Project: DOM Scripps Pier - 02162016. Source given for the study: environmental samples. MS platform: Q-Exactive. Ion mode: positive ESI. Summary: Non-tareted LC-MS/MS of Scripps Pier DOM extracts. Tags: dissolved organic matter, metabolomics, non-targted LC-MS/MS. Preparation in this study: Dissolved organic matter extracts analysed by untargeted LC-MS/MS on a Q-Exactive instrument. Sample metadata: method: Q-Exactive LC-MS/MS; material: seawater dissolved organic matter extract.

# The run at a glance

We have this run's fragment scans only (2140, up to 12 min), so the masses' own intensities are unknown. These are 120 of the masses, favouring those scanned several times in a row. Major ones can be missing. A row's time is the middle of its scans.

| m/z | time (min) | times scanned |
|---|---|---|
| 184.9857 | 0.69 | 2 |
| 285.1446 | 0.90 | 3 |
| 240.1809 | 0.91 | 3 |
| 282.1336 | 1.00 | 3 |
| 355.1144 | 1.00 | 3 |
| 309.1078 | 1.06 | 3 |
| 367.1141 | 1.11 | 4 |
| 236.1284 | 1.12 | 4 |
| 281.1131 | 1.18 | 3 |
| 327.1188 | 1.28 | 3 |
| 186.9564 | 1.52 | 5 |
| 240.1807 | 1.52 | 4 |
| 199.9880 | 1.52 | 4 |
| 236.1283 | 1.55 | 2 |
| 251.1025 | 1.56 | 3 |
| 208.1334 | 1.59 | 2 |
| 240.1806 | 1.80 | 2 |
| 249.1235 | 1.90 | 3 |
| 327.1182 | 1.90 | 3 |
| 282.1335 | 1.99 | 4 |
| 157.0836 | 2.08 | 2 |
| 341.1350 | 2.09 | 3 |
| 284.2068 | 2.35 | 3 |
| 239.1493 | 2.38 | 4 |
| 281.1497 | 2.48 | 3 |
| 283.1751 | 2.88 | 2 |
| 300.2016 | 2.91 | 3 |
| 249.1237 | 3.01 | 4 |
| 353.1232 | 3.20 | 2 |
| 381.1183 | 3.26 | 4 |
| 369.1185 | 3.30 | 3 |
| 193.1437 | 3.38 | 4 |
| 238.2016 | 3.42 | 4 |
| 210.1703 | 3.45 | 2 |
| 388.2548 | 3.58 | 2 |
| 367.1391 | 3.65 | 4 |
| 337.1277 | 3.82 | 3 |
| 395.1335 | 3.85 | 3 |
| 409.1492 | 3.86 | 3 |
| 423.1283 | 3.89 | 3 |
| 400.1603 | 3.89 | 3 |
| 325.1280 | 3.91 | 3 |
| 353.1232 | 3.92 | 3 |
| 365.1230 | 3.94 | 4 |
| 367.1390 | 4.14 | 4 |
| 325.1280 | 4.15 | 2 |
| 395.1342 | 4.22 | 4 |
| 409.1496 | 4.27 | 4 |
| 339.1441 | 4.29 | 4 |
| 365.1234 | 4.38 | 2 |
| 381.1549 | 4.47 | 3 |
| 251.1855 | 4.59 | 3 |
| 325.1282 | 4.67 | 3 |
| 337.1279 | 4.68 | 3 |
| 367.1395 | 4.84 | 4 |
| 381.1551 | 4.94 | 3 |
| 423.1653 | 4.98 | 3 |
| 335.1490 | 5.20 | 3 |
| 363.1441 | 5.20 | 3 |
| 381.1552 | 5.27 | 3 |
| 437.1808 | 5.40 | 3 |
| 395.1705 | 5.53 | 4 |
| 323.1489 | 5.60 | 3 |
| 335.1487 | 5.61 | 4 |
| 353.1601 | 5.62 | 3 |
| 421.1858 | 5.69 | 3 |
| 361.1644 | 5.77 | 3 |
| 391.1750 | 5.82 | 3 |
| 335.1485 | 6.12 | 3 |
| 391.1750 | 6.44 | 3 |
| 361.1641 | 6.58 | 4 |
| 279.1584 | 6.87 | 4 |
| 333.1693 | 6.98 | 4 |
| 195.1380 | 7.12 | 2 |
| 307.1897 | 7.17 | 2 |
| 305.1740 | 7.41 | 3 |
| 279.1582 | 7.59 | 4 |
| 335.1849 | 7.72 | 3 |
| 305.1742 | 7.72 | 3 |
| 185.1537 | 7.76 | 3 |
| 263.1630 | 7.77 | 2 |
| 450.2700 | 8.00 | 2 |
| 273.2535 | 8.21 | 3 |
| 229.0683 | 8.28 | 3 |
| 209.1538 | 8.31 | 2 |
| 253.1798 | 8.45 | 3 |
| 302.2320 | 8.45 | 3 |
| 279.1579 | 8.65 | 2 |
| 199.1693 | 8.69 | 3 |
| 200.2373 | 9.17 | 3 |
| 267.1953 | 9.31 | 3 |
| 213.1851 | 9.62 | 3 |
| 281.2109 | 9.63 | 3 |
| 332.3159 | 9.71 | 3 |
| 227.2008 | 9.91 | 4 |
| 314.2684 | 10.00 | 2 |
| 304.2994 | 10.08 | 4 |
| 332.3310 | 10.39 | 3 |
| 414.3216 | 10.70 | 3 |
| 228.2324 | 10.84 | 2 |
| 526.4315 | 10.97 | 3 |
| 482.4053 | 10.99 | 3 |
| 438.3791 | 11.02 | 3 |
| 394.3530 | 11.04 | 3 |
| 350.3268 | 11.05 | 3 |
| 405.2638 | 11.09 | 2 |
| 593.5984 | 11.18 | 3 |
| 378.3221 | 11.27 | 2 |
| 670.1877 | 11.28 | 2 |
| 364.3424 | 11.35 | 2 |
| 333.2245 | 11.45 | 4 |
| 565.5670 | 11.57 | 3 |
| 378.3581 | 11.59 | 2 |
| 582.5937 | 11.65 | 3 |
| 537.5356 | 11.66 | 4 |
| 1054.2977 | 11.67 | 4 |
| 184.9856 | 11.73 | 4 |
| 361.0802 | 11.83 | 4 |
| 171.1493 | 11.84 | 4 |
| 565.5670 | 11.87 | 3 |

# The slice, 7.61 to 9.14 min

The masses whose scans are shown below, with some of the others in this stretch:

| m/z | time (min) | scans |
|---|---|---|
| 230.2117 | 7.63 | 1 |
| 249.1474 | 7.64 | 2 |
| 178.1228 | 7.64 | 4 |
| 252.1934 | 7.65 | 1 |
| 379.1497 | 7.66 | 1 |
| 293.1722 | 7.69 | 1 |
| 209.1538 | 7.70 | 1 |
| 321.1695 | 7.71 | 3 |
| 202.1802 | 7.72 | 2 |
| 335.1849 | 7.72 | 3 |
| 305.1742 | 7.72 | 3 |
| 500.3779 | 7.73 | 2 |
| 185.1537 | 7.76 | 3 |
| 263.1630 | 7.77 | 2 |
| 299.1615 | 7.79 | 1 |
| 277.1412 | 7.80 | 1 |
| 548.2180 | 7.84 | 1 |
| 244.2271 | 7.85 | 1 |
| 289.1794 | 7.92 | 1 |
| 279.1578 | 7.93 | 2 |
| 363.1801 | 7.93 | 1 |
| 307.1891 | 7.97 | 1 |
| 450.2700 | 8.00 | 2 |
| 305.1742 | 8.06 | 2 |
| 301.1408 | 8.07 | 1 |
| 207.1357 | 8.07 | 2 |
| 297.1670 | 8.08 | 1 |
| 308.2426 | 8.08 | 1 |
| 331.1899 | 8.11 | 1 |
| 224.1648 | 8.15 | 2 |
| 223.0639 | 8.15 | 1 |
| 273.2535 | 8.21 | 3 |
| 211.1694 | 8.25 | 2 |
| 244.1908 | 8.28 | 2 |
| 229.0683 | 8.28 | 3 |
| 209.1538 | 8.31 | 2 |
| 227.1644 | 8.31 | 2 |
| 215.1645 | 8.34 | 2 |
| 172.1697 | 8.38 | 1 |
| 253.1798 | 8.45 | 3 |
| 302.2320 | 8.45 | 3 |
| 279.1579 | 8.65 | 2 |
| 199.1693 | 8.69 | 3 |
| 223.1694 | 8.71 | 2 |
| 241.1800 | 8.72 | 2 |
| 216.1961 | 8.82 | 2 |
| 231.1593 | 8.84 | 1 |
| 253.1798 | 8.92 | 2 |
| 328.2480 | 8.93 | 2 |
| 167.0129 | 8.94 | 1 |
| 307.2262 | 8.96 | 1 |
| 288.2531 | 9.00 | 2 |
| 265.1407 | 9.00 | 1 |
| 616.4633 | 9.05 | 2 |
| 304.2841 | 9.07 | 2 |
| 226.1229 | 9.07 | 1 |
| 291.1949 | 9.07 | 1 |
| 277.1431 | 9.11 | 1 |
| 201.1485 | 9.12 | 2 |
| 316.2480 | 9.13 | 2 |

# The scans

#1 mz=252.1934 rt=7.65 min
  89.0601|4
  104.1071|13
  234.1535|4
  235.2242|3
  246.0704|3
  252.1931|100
Likely formula C13H27NO2 ([M+Na]+, ion C13H27NNaO2+). (p = 0.76). Class: Fatty Acyls. Another ion of the same compound would help confirm this.
Peak formulas, by exact mass: 104.1071 C5H14NO+ | 252.1931 C13H27NNaO2+ precursor

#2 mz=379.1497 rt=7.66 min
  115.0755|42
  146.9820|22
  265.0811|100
Likely formula C14H29O8P ([M+Na]+, ion C14H29NaO8P+). (p = 0.76).
Peak formulas, by exact mass: 115.0755 C6H11O2+ | 146.9820 C2H5NaO4P+ | 265.0811 C8H19NaO6P+

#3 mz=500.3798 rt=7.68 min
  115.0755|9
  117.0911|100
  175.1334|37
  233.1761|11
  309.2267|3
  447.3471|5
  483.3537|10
[M+NH4]+ of C24H50O9, probably PPG (8), CC(O)COC(C)COC(C)COC(C)COC(C)COC(C)COC(C)COC(C)CO. (p = 0.77). Class: Organooxygen compounds.
Peak formulas, by exact mass: 115.0755 C6H11O2+ | 117.0911 C6H13O2+ | 175.1334 C9H19O3+ | 233.1761 C12H25O4+ | 483.3537 C24H51O9+ loss of NH3
Chance of each structure for C24H50O9 [M+NH4]+: PPG (8), CC(O)COC(C)COC(C)COC(C)COC(C)COC(C)COC(C)COC(C)CO, p=0.77 | OCCCOCCCOCCCOCCCOCCCOCCCOCCCOCCCO, p=0.05 | CC(O)COC(C)COC(C)COC(C)COCC(C)OCC(C)OCC(C)OCC(C)O, p=0.04 | other, p=0.14

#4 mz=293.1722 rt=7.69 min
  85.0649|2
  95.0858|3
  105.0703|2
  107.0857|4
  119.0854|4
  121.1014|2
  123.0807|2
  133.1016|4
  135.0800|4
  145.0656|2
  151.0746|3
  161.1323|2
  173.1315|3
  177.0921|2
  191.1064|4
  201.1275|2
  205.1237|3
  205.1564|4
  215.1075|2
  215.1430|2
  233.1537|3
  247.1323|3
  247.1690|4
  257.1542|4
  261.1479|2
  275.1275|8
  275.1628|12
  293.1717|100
Tentative composition C15H26NaO4+. (p = 0.81). Class: Prenol lipids.
Peak formulas, by exact mass: 85.0649 C5H9O+ | 95.0858 C7H11+ | 105.0703 C8H9+ | 107.0857 C8H11+ | 119.0854 C9H11+ | 121.1014 C9H13+ | 123.0807 C8H11O+ | 133.1016 C10H13+ | 135.0800 C9H11O+ | 145.0656 C10H9O+ | 161.1323 C12H17+ | 191.1064 C12H15O2+ | 201.1275 C14H17O+ | 205.1237 C13H17O2+ | 205.1564 C12H22NaO+ loss of C3H4O3 | 215.1430 C15H19O+ | 233.1537 C15H21O2+ | 275.1628 C15H24NaO3+ loss of H2O | 293.1717 C15H26NaO4+ precursor

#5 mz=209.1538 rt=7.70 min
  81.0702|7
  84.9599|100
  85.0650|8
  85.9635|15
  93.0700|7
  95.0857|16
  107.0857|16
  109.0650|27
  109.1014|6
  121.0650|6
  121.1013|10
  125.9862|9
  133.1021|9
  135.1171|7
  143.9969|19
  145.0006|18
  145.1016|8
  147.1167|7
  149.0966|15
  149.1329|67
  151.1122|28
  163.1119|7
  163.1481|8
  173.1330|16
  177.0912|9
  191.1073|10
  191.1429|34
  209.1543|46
Ion formula C13H21O2+; adduct and structure open. (p = 1.00).
Peak formulas, by exact mass: 81.0702 C6H9+ | 85.0650 C5H9O+ | 93.0700 C7H9+ | 95.0857 C7H11+ | 107.0857 C8H11+ | 109.0650 C7H9O+ | 109.1014 C8H13+ | 121.0650 C8H9O+ loss of C5H12O | 121.1013 C9H13+ loss of C4H8O2 | 133.1021 C10H13+ loss of C3H8O2 | 135.1171 C10H15+ loss of C3H6O2 | 145.1016 C11H13+ | 147.1167 C11H15+ loss of C2H6O2 | 149.0966 C10H13O+ loss of C3H8O | 149.1329 C11H17+ loss of C2H4O2 | 151.1122 C10H15O+ loss of C3H6O | 163.1119 C11H15O+ loss of C2H6O | 163.1481 C12H19+ loss of CH2O2 | 173.1330 C13H17+ loss of 2 H2O | 191.1429 C13H19O+ loss of H2O | 209.1543 C13H21O2+ precursor

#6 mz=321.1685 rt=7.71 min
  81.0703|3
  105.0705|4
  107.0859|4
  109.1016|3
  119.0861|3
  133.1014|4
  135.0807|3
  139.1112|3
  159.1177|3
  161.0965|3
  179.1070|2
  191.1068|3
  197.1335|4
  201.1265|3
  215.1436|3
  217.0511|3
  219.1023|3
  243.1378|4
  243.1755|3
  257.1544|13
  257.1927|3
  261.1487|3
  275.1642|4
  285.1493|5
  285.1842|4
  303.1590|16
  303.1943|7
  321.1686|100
Tentative composition C18H25O5+. (p = 0.62).
Peak formulas, by exact mass: 81.0703 C6H9+ | 105.0705 C8H9+ | 107.0859 C8H11+ | 109.1016 C8H13+ | 119.0861 C9H11+ | 133.1014 C10H13+ | 135.0807 C9H11O+ | 139.1112 C9H15O+ | 159.1177 C12H15+ | 161.0965 C11H13O+ | 179.1070 C11H15O2+ | 191.1068 C12H15O2+ | 197.1335 C15H17+ | 215.1436 C15H19O+ | 219.1023 C13H15O3+ | 243.1378 C16H19O2+ loss of C2H6O3 | 243.1755 C17H23O+ loss of CH2O4 | 257.1544 C17H21O2+ loss of CH2O2 + H2O | 261.1487 C16H21O3+ loss of C2H4O2 | 275.1642 C17H23O3+ loss of CH2O2 | 285.1493 C18H21O3+ loss of 2 H2O | 303.1590 C18H23O4+ loss of H2O | 321.1686 C18H25O5+ precursor

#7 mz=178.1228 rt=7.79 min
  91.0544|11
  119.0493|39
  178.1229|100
Ion formula C11H16NO+; adduct and structure open. (p = 1.00).
Peak formulas, by exact mass: 91.0544 C7H7+ loss of C4H9NO | 119.0493 C8H7O+ loss of C3H9N | 178.1229 C11H16NO+ precursor

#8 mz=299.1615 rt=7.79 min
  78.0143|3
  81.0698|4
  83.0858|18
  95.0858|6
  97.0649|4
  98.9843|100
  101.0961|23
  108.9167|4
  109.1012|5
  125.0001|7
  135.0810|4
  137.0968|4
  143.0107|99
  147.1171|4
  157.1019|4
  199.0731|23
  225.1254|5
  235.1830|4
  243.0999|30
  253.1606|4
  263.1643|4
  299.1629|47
[M+H]+ of C12H27O6P; a weak lead is Bis(2-butoxyethyl) hydrogen phosphate, CCCCOCCOP(=O)(O)OCCOCCCC or something close to it. (p = 0.54). Class: Organic phosphoric acids and derivatives.
Peak formulas, by exact mass: 81.0698 C6H9+ | 83.0858 C6H11+ | 95.0858 C7H11+ | 98.9843 H4O4P+ | 101.0961 C6H13O+ | 109.1012 C8H13+ | 125.0001 C2H6O4P+ | 143.0107 C2H8O5P+ | 157.1019 C12H13+ | 199.0731 C6H16O5P+ | 225.1254 C9H22O4P+ loss of C3H6O2 | 243.0999 C8H20O6P+ loss of C4H8 | 299.1629 C12H28O6P+ precursor
Chance of each structure for C12H27O6P [M+H]+: Bis(2-butoxyethyl) hydrogen phosphate, CCCCOCCOP(=O)(O)OCCOCCCC, p=0.14 | other, p=0.86

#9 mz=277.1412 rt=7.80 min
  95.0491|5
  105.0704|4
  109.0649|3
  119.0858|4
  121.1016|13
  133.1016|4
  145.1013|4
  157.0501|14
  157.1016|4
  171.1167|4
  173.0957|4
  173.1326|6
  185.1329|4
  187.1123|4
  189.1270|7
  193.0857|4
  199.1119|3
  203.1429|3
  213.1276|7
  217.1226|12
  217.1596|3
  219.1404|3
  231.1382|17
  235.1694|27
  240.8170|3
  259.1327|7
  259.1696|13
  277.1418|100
Ion formula C14H22NaO4+; adduct and structure open. Another ion of the same compound would help confirm this. (p = 0.96).
Peak formulas, by exact mass: 95.0491 C6H7O+ | 105.0704 C8H9+ | 109.0649 C7H9O+ | 119.0858 C9H11+ | 121.1016 C9H13+ | 133.1016 C10H13+ | 145.1013 C11H13+ | 157.0501 C7H9O4+ | 157.1016 C12H13+ | 171.1167 C13H15+ | 173.0957 C12H13O+ | 173.1326 C13H17+ | 185.1329 C14H17+ | 187.1123 C13H15O+ | 189.1270 C13H17O+ | 193.0857 C11H13O3+ | 199.1119 C14H15O+ | 203.1429 C14H19O+ | 217.1226 C14H17O2+ | 277.1418 C14H22NaO4+ precursor

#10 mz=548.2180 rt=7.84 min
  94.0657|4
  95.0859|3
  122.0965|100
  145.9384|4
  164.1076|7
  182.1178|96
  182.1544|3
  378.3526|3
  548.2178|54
Candidate ion formulas, none certain: C20H38NO16+ 0.79; C33H30N3O5+ 0.11. Under C20H38NO16+: assigned product ions: 182.1178 C10H16NO2+, 164.1076 C10H14NO+, 122.0965 C8H12N+, 94.0657 C6H8N+.

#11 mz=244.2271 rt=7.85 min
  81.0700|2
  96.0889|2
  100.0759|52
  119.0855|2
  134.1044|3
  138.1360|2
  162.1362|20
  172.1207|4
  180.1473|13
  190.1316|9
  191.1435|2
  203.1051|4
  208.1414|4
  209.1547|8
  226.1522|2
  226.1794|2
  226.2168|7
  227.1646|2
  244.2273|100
Likely formula C14H29NO2 ([M+H]+, ion C14H30NO2+). (p = 0.74).
Peak formulas, by exact mass: 100.0759 C5H10NO+ | 226.2168 C14H28NO+ loss of H2O | 244.2273 C14H30NO2+ precursor

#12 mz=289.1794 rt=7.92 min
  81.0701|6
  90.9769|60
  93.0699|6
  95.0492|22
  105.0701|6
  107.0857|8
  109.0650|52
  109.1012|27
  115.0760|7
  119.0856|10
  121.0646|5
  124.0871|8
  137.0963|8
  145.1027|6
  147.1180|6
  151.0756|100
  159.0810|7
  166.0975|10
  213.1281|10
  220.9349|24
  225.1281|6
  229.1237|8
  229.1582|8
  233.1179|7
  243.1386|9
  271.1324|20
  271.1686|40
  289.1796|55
Tentative composition C18H25O3+. (p = 0.84).
Peak formulas, by exact mass: 81.0701 C6H9+ | 93.0699 C7H9+ | 95.0492 C6H7O+ | 105.0701 C8H9+ | 107.0857 C8H11+ | 109.0650 C7H9O+ | 109.1012 C8H13+ | 115.0760 C6H11O2+ | 119.0856 C9H11+ | 121.0646 C8H9O+ | 137.0963 C9H13O+ | 147.1180 C11H15+ | 151.0756 C9H11O2+ | 159.0810 C11H11O+ | 213.1281 C15H17O+ loss of C3H8O2 | 225.1281 C16H17O+ | 229.1237 C15H17O2+ loss of C3H8O | 229.1582 C16H21O+ loss of C2H4O2 | 233.1179 C14H17O3+ loss of C4H8 | 243.1386 C16H19O2+ loss of C2H6O | 271.1686 C18H23O2+ loss of H2O | 289.1796 C18H25O3+ precursor

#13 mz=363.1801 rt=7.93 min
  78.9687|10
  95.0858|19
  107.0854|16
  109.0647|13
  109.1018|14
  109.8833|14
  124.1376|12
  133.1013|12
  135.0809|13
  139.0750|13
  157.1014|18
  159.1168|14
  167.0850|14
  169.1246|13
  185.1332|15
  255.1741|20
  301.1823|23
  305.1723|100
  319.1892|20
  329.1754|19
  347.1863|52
Tentative composition C20H27O6+.

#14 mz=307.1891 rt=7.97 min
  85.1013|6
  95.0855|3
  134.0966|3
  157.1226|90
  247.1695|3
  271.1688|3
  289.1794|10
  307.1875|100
Neutral losses: H2O to 289.1794. Candidate ion formulas, none certain: C18H27O4+ 0.85. Under C18H27O4+: fragments: 289.1794 C18H25O3+, 157.1226 C9H17O2+, 85.1013 C6H13+.

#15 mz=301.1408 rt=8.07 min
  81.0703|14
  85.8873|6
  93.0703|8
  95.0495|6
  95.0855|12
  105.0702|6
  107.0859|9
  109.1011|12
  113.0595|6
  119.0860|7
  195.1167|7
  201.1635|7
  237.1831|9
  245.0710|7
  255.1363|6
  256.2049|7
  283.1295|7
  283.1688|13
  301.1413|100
Tentative composition C16H22NaO4+. (p = 0.81).
Peak formulas, by exact mass: 81.0703 C6H9+ | 93.0703 C7H9+ | 95.0495 C6H7O+ | 95.0855 C7H11+ | 105.0702 C8H9+ | 107.0859 C8H11+ | 109.1011 C8H13+ | 113.0595 C6H9O2+ | 119.0860 C9H11+ | 195.1167 C15H15+ | 255.1363 C15H20NaO2+ loss of CH2O2 | 301.1413 C16H22NaO4+ precursor

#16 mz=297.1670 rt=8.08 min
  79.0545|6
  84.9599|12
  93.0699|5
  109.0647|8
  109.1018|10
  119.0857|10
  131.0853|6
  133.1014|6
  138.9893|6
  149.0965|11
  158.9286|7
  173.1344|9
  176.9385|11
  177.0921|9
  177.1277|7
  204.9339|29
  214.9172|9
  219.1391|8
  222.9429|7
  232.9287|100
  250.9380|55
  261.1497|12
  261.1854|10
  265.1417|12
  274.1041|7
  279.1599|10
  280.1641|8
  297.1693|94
Likely inorganic or metal-containing ion. (p = 0.80)

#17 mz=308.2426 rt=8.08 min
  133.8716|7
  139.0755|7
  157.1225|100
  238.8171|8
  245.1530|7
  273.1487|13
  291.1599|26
Candidate ion formulas, none certain: C15H34NO5+ 0.19.

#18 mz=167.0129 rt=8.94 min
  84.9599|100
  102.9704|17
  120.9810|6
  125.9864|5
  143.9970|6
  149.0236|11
Likely inorganic or metal-containing ion. (p = 0.80)

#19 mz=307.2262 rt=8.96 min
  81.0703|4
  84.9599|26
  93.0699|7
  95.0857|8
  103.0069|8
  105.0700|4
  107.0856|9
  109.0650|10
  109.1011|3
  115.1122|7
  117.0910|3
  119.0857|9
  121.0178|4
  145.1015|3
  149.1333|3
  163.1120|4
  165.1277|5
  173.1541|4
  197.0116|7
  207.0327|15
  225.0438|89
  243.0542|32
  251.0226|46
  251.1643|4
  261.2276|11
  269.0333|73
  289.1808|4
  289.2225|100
By mass alone: 119.0857 C9H11+, 115.1122 C7H15O+, 109.0650 C7H9O+, 107.0856 C8H11+, 95.0857 C7H11+, 93.0699 C7H9+.

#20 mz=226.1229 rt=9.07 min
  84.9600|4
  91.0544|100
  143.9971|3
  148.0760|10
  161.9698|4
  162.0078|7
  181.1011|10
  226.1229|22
Likely formula C15H15NO ([M+H]+, ion C15H16NO+). (p = 0.99).
Peak formulas, by exact mass: 91.0544 C7H7+ | 148.0760 C9H10NO+ loss of C6H6 | 181.1011 C14H13+ loss of CH3NO | 226.1229 C15H16NO+ precursor
Chance of each structure for C15H15NO [M+H]+: N,N-dibenzylformamide, O=CN(Cc1ccccc1)Cc1ccccc1, p=0.35 | N-Benzyl-2-phenylacetamide, O=C(Cc1ccccc1)NCc1ccccc1, p=0.12 | other, p=0.53

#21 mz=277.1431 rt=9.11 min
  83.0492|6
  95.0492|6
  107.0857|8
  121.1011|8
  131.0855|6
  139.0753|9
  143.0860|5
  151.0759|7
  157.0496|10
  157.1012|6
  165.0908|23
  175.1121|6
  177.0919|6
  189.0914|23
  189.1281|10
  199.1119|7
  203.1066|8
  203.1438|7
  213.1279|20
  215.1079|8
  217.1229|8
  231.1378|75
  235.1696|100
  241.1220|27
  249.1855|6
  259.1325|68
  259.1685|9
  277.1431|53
Ion formula C16H21O4+; adduct and structure open. (p = 0.98).
Peak formulas, by exact mass: 83.0492 C5H7O+ | 95.0492 C6H7O+ | 107.0857 C8H11+ | 121.1011 C9H13+ | 131.0855 C10H11+ | 139.0753 C8H11O2+ | 143.0860 C11H11+ | 151.0759 C9H11O2+ | 157.0496 C7H9O4+ | 157.1012 C12H13+ | 165.0908 C10H13O2+ | 175.1121 C12H15O+ | 177.0919 C11H13O2+ | 189.0914 C12H13O2+ loss of C4H8O2 | 189.1281 C13H17O+ loss of C3H4O3 | 199.1119 C14H15O+ loss of C2H6O3 | 203.1066 C13H15O2+ loss of C3H6O2 | 203.1438 C14H19O+ loss of C2H2O3 | 213.1279 C15H17O+ loss of CH2O2 + H2O | 215.1079 C14H15O2+ loss of C2H6O2 | 217.1229 C14H17O2+ loss of C2H4O2 | 231.1378 C15H19O2+ loss of CH2O2 | 241.1220 C16H17O2+ loss of 2 H2O | 259.1325 C16H19O3+ loss of H2O | 277.1431 C16H21O4+ precursor

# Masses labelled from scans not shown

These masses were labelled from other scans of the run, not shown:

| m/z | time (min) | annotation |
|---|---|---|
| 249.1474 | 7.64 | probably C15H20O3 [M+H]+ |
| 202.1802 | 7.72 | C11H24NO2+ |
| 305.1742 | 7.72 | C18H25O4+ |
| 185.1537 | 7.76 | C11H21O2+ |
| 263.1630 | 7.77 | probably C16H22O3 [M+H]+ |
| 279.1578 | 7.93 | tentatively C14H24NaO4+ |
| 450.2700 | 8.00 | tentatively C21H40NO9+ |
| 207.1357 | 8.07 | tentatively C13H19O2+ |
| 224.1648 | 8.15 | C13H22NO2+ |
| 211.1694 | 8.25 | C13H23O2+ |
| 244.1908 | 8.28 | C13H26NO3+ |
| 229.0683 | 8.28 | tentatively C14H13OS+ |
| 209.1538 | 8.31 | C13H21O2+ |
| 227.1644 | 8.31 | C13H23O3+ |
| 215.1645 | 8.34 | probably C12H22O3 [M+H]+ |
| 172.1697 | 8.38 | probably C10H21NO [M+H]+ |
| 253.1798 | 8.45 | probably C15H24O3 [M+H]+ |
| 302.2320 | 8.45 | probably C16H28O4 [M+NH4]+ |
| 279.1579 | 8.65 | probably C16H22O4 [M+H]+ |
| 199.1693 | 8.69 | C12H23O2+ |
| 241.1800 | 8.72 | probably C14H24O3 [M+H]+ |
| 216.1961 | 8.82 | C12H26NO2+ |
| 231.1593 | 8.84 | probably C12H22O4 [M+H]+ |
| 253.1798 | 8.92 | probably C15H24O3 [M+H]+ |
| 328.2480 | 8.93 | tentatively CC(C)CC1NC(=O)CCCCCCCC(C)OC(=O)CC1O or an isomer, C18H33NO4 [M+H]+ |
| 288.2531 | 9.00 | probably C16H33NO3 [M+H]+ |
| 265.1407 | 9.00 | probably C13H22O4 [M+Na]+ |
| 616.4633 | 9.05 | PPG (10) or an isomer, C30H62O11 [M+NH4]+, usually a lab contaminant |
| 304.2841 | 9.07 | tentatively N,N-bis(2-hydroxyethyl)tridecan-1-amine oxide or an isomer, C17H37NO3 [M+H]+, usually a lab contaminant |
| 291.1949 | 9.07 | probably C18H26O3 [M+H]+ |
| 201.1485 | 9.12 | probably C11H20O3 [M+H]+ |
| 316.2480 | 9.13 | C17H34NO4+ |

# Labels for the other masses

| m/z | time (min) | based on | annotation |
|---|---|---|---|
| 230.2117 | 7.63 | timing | probably [M+H]+ of the molecule that gives 252.1934 (C13H27NO2) |
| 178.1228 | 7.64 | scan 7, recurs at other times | C11H16NO+ (perhaps background, or a peak's tail) |
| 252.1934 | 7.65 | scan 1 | probably C13H27NO2 [M+Na]+ |
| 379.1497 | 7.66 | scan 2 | probably C14H29O8P [M+Na]+ |
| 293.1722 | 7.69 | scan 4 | tentatively C15H26NaO4+ |
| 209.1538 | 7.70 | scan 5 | C13H21O2+ |
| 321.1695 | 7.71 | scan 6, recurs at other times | tentatively C18H25O5+ (perhaps background, or a peak's tail) |
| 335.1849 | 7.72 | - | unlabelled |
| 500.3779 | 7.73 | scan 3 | likely PPG (8), C24H50O9 [M+NH4]+, usually a lab contaminant |
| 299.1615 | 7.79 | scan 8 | tentatively Bis(2-butoxyethyl) hydrogen phosphate or an isomer, C12H27O6P [M+H]+, usually a lab contaminant |
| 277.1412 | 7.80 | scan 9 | probably C14H22NaO4+ |
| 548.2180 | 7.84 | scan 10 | unlabelled |
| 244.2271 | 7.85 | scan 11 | probably C14H29NO2 [M+H]+ |
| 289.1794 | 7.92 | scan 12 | tentatively C18H25O3+ |
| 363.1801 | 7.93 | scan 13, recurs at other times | tentatively C20H27O6+ (perhaps background, or a peak's tail) |
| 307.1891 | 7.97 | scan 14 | unlabelled |
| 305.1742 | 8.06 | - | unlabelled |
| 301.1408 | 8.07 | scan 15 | tentatively C16H22NaO4+ |
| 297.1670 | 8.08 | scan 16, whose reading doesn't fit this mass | unlabelled |
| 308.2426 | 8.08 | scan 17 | unlabelled |
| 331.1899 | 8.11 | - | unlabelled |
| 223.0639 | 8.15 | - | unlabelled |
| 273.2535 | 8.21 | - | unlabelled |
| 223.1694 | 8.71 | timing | probably [M+H-H2O]+ of the molecule that gives 241.1800 (C14H24O3) |
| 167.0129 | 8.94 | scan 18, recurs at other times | probably an inorganic or metal-containing ion (perhaps background, or a peak's tail) |
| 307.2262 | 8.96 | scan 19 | unlabelled |
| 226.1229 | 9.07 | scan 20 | probably C15H15NO [M+H]+ |
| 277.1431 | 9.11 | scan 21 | C16H21O4+ |

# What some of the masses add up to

- At 7.65 min, 2 masses probably come from one molecule, C13H27NO2: 252.1934 [M+Na]+ and 230.2117 [M+H]+.
- At 8.72 min, 2 masses probably come from one molecule, C14H24O3: 241.1800 [M+H]+ and 223.1694 [M+H-H2O]+.